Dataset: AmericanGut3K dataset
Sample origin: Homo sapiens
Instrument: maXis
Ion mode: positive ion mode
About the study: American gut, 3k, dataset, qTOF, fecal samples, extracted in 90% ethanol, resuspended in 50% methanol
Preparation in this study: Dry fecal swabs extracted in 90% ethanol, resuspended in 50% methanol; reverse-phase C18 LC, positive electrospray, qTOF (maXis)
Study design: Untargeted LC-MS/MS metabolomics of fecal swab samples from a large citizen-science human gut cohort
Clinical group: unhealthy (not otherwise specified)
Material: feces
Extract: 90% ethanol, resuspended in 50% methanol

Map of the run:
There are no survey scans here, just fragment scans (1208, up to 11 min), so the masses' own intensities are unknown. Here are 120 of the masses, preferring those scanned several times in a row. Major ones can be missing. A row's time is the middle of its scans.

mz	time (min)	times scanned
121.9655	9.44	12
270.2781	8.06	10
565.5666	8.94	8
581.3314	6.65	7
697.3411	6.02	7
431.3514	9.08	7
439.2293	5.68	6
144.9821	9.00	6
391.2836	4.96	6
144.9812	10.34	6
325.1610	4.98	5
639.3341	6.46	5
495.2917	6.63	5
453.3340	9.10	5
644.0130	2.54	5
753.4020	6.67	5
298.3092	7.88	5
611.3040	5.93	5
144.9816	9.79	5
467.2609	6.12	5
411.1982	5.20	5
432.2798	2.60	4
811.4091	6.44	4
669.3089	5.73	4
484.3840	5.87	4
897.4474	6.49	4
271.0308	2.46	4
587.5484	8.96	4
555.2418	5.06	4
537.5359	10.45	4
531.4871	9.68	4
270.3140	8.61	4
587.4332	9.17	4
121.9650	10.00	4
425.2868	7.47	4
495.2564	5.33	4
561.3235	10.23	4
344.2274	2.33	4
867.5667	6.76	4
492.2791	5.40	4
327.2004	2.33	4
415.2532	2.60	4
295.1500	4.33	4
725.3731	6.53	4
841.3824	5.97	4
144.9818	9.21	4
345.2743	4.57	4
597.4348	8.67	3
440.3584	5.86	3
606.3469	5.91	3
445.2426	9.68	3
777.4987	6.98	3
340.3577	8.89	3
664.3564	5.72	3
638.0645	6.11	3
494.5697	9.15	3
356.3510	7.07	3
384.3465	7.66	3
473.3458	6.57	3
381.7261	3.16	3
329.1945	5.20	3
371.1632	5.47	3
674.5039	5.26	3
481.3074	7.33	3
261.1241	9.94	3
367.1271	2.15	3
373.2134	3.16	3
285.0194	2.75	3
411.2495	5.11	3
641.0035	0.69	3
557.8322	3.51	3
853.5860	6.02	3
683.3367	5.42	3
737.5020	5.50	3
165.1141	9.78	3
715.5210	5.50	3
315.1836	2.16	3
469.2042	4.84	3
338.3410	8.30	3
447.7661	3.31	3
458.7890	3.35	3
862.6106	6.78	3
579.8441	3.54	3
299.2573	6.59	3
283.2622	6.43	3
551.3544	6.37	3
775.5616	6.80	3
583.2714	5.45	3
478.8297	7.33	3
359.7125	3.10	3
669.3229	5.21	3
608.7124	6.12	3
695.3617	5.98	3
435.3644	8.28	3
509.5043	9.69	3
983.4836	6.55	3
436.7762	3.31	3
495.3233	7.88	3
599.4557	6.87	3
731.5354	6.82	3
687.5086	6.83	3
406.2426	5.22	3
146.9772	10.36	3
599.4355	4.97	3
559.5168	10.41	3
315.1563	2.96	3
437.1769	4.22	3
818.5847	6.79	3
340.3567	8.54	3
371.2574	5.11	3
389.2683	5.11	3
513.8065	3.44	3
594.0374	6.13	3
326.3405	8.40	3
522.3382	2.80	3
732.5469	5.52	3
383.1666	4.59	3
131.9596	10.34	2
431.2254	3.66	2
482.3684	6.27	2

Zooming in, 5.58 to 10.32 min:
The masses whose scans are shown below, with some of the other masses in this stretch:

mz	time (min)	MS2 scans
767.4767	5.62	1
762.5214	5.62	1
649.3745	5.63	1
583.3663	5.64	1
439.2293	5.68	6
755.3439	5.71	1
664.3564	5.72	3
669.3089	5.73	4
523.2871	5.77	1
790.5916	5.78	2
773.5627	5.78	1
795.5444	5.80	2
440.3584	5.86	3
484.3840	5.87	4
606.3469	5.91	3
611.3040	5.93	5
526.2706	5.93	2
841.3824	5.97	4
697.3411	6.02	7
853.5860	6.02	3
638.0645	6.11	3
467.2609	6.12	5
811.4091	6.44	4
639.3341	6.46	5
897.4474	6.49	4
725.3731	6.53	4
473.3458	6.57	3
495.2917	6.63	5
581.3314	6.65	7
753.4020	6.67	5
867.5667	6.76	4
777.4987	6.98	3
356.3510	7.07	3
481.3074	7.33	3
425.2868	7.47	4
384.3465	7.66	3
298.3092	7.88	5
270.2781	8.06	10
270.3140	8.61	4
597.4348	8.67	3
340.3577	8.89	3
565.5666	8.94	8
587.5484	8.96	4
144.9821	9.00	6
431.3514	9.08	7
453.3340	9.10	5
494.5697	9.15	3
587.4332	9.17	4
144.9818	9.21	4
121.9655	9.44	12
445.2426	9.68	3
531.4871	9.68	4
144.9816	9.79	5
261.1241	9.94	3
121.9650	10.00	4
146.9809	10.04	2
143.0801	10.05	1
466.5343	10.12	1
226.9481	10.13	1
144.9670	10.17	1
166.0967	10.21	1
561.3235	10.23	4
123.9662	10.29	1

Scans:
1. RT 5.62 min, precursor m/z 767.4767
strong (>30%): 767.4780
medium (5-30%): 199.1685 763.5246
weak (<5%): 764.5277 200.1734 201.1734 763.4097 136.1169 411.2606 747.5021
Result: Best ion formula, uncertain: C36H72NaO15+. A better scan would help confirm this.

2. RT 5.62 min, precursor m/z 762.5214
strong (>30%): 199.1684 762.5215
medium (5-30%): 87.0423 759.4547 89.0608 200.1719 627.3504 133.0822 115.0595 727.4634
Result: Tentatively CCCCCCCCCC(=O)OCCOCCOCCOCCOCCOCCOCCOCCOCCOCCOCCOCCOCCO (C36H72O15, [M+NH4]+). A better scan would help confirm this. Estimated probability 0.62.
Fragment ions: 199.1684 C12H23O2+ | 762.5215 C36H76NO15+ precursor
Structure candidates for C36H72O15 [M+NH4]+, most likely first: CCCCCCCCCC(=O)OCCOCCOCCOCCOCCOCCOCCOCCOCCOCCOCCOCCOCCO 0.62 | other 0.38

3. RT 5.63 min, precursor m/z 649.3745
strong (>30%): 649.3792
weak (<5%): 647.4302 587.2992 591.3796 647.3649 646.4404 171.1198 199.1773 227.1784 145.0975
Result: Best ion formula, uncertain: C30H58NaO13+. A better scan would help confirm this.

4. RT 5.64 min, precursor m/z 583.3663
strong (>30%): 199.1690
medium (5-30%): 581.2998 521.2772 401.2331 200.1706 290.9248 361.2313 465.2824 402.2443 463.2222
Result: Unknown.

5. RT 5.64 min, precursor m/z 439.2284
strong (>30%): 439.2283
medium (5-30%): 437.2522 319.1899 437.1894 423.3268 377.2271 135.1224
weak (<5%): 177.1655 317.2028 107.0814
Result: Best ion formula, uncertain: C21H36NaO8+. A better scan would help confirm this.

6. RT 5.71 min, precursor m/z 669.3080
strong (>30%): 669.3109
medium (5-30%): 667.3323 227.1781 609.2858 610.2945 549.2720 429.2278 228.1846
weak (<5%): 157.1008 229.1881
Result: Best ion formula, uncertain: C31H50NaO14+. A better scan would help confirm this. Estimated probability 0.86.
Fragment ions: 157.1008 C12H13+ | 227.1781 C17H23+ | 609.2858 C29H46NaO12+ loss of C2H4O2 | 669.3109 C31H50NaO14+ precursor

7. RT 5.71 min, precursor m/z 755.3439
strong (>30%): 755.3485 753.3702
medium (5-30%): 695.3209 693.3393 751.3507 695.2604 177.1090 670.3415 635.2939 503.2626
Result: Best ion formula, uncertain: C35H56NaO16+. Another ion of the same compound would help confirm this.

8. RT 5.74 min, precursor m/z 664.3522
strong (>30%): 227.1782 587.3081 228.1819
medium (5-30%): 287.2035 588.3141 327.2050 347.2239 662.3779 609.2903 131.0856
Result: Best ion formula, uncertain: C31H54NO14+. Another ion of the same compound would help confirm this. Estimated probability 0.77.
Fragment ions: 131.0856 C10H11+ | 227.1782 C17H23+ | 327.2050 C17H29NO5+• | 347.2239 C24H29NO+• | 587.3081 C29H47O12+ loss of C2H7NO2

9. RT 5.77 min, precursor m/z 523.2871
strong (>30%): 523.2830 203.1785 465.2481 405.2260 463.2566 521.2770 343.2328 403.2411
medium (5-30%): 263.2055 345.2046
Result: Best ion formula, uncertain: C26H44NaO9+. A better scan would help confirm this.

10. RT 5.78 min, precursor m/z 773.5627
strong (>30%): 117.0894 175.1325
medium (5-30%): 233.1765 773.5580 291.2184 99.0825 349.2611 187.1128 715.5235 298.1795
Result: Best ion formula, uncertain: C39H81O14+. A better scan would help confirm this.

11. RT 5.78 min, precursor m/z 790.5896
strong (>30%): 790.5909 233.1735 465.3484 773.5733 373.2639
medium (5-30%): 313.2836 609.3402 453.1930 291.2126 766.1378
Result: Best ion formula, uncertain: C39H84NO14+. A better scan would help confirm this.

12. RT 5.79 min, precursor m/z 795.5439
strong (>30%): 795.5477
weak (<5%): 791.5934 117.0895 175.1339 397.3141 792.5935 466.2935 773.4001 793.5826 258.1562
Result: Best ion formula, uncertain: C39H80NaO14+. Another ion of the same compound would help confirm this.

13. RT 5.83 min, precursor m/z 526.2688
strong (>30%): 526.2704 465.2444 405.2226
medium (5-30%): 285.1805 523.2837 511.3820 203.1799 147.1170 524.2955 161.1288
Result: Fragments with one fitting formula: 147.1170 C11H15+.

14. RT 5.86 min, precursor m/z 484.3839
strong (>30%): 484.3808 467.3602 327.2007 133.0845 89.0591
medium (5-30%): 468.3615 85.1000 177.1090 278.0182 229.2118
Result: Best ion formula, uncertain: C24H54NO8+. A better scan would help confirm this.

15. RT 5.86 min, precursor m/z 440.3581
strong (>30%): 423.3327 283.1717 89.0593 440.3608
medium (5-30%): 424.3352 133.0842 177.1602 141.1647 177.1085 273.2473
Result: C22H50NO7+; most likely C22H46O7 as [M+NH4]+. No structure assigned. Estimated probability 0.92. Class: Organooxygen compounds. A better scan would help confirm this.
Fragment ions: 89.0593 C4H9O2+ | 423.3327 C22H47O7+ loss of NH3 | 440.3608 C22H50NO7+ precursor
Structure candidates for C22H46O7 [M+NH4]+, most likely first: CCCCCCCCCCOCCOCCOCCOCCOCCOCCO 0.37 | CCCCCCCCC(C)OCCOCCOCCOCCOCCOCCO (in silico) 0.04 | CCCCCC(CCC)COCCOCCOCCOCCOCCOCCO 0.04 | other 0.55

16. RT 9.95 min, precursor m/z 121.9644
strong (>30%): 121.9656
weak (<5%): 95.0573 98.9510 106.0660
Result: Reads as inorganic or metal-containing ion. A better scan would help confirm this. Estimated probability 0.65.

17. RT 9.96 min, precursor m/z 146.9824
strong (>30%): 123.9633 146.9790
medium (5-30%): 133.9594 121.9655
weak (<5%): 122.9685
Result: Reads as inorganic or metal-containing ion. Estimated probability 0.80.

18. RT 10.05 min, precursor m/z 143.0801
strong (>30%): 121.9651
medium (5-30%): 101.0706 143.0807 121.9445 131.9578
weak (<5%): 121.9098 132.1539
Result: Precursor loses C2H2O to 101.0706. Fragments with one fitting formula: 101.0706 C4H9N2O+.

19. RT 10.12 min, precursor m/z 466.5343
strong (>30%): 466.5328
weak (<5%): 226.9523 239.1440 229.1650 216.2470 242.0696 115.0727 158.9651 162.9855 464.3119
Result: Best ion formula, uncertain: C32H68N+.

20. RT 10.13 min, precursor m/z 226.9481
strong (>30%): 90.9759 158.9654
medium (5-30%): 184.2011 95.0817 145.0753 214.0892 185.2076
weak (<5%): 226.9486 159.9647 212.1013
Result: Reads as inorganic or metal-containing ion. A better scan would help confirm this. Estimated probability 0.60.

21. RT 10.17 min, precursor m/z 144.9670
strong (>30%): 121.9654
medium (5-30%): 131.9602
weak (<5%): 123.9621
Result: Reads as inorganic or metal-containing ion. Estimated probability 0.80.

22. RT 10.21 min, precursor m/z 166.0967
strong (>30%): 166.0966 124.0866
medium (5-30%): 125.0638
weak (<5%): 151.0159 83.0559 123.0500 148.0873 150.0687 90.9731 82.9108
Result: C8H12N3O+; most likely C8H11N3O as [M+H]+. No structure assigned. Estimated probability 0.87. Class: Organonitrogen compounds. A better scan would help confirm this.
Fragment ions: 124.0866 C6H10N3+ loss of C2H2O | 148.0873 C8H10N3+ loss of H2O | 166.0966 C8H12N3O+ precursor

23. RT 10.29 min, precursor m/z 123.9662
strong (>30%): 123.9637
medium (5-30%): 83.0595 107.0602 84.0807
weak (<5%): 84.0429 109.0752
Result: Unknown.

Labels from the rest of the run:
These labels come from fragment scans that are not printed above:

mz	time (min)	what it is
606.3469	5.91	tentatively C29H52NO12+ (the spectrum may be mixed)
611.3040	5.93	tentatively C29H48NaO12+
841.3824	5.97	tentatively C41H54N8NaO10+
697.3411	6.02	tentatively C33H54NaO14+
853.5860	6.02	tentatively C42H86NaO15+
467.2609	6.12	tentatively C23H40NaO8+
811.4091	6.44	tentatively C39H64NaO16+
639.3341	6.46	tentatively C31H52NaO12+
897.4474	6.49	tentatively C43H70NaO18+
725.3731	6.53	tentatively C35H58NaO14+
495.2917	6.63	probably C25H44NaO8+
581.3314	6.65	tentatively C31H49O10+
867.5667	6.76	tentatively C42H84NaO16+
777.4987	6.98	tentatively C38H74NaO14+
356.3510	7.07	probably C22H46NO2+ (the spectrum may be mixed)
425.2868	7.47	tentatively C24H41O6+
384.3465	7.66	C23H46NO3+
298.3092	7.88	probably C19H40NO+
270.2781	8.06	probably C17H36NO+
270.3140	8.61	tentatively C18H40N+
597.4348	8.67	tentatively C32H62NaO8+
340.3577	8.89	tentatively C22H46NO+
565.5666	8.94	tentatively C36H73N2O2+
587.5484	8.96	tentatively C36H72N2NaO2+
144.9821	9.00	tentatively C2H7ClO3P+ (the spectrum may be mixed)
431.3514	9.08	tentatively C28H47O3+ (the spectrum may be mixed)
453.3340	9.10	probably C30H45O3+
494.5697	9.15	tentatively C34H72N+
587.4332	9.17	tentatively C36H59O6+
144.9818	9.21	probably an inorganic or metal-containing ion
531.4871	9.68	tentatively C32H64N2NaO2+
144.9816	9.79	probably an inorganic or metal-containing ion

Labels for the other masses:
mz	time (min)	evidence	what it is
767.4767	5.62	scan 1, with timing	probably [M+Na]+ of the molecule that gives 762.5214 (C36H72O15), usually a lab contaminant
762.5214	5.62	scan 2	tentatively CCCCCCCCCC(=O)OCCOCCOCCOCCOCCOCCOCCOCCOCCOCCOCCOCCOCCO, C36H72O15 [M+NH4]+, usually a lab contaminant
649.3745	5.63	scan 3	tentatively C30H58NaO13+
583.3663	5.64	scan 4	unknown
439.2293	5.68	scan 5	tentatively C21H36NaO8+
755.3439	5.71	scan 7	tentatively C35H56NaO16+
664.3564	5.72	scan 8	tentatively C31H54NO14+
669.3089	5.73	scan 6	tentatively C31H50NaO14+
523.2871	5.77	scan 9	tentatively C26H44NaO9+
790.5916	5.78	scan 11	tentatively C39H84NO14+
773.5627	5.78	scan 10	tentatively C39H81O14+
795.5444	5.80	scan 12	tentatively C39H80NaO14+
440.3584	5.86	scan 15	probably C22H46O7 [M+NH4]+
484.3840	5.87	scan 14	tentatively C24H54NO8+
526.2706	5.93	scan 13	unknown
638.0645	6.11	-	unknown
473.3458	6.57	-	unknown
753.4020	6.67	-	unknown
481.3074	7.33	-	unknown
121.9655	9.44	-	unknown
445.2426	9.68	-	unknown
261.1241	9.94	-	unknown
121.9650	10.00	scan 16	probably an inorganic or metal-containing ion
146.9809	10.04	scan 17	probably an inorganic or metal-containing ion
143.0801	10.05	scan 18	unknown
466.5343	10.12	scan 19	tentatively C32H68N+
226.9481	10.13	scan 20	probably an inorganic or metal-containing ion
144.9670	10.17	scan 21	probably an inorganic or metal-containing ion
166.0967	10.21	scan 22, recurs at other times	probably C8H11N3O [M+H]+ (perhaps background, or a peak's tail)
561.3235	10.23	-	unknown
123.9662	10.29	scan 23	unknown

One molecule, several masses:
- At 5.62 min, 2 masses probably come from one molecule, tentatively CCCCCCCCCC(=O)OCCOCCOCCOCCOCCOCCOCCOCCOCCOCCOCCOCCOCCO (C36H72O15), usually a lab contaminant: 762.5214 [M+NH4]+ and 767.4767 [M+Na]+.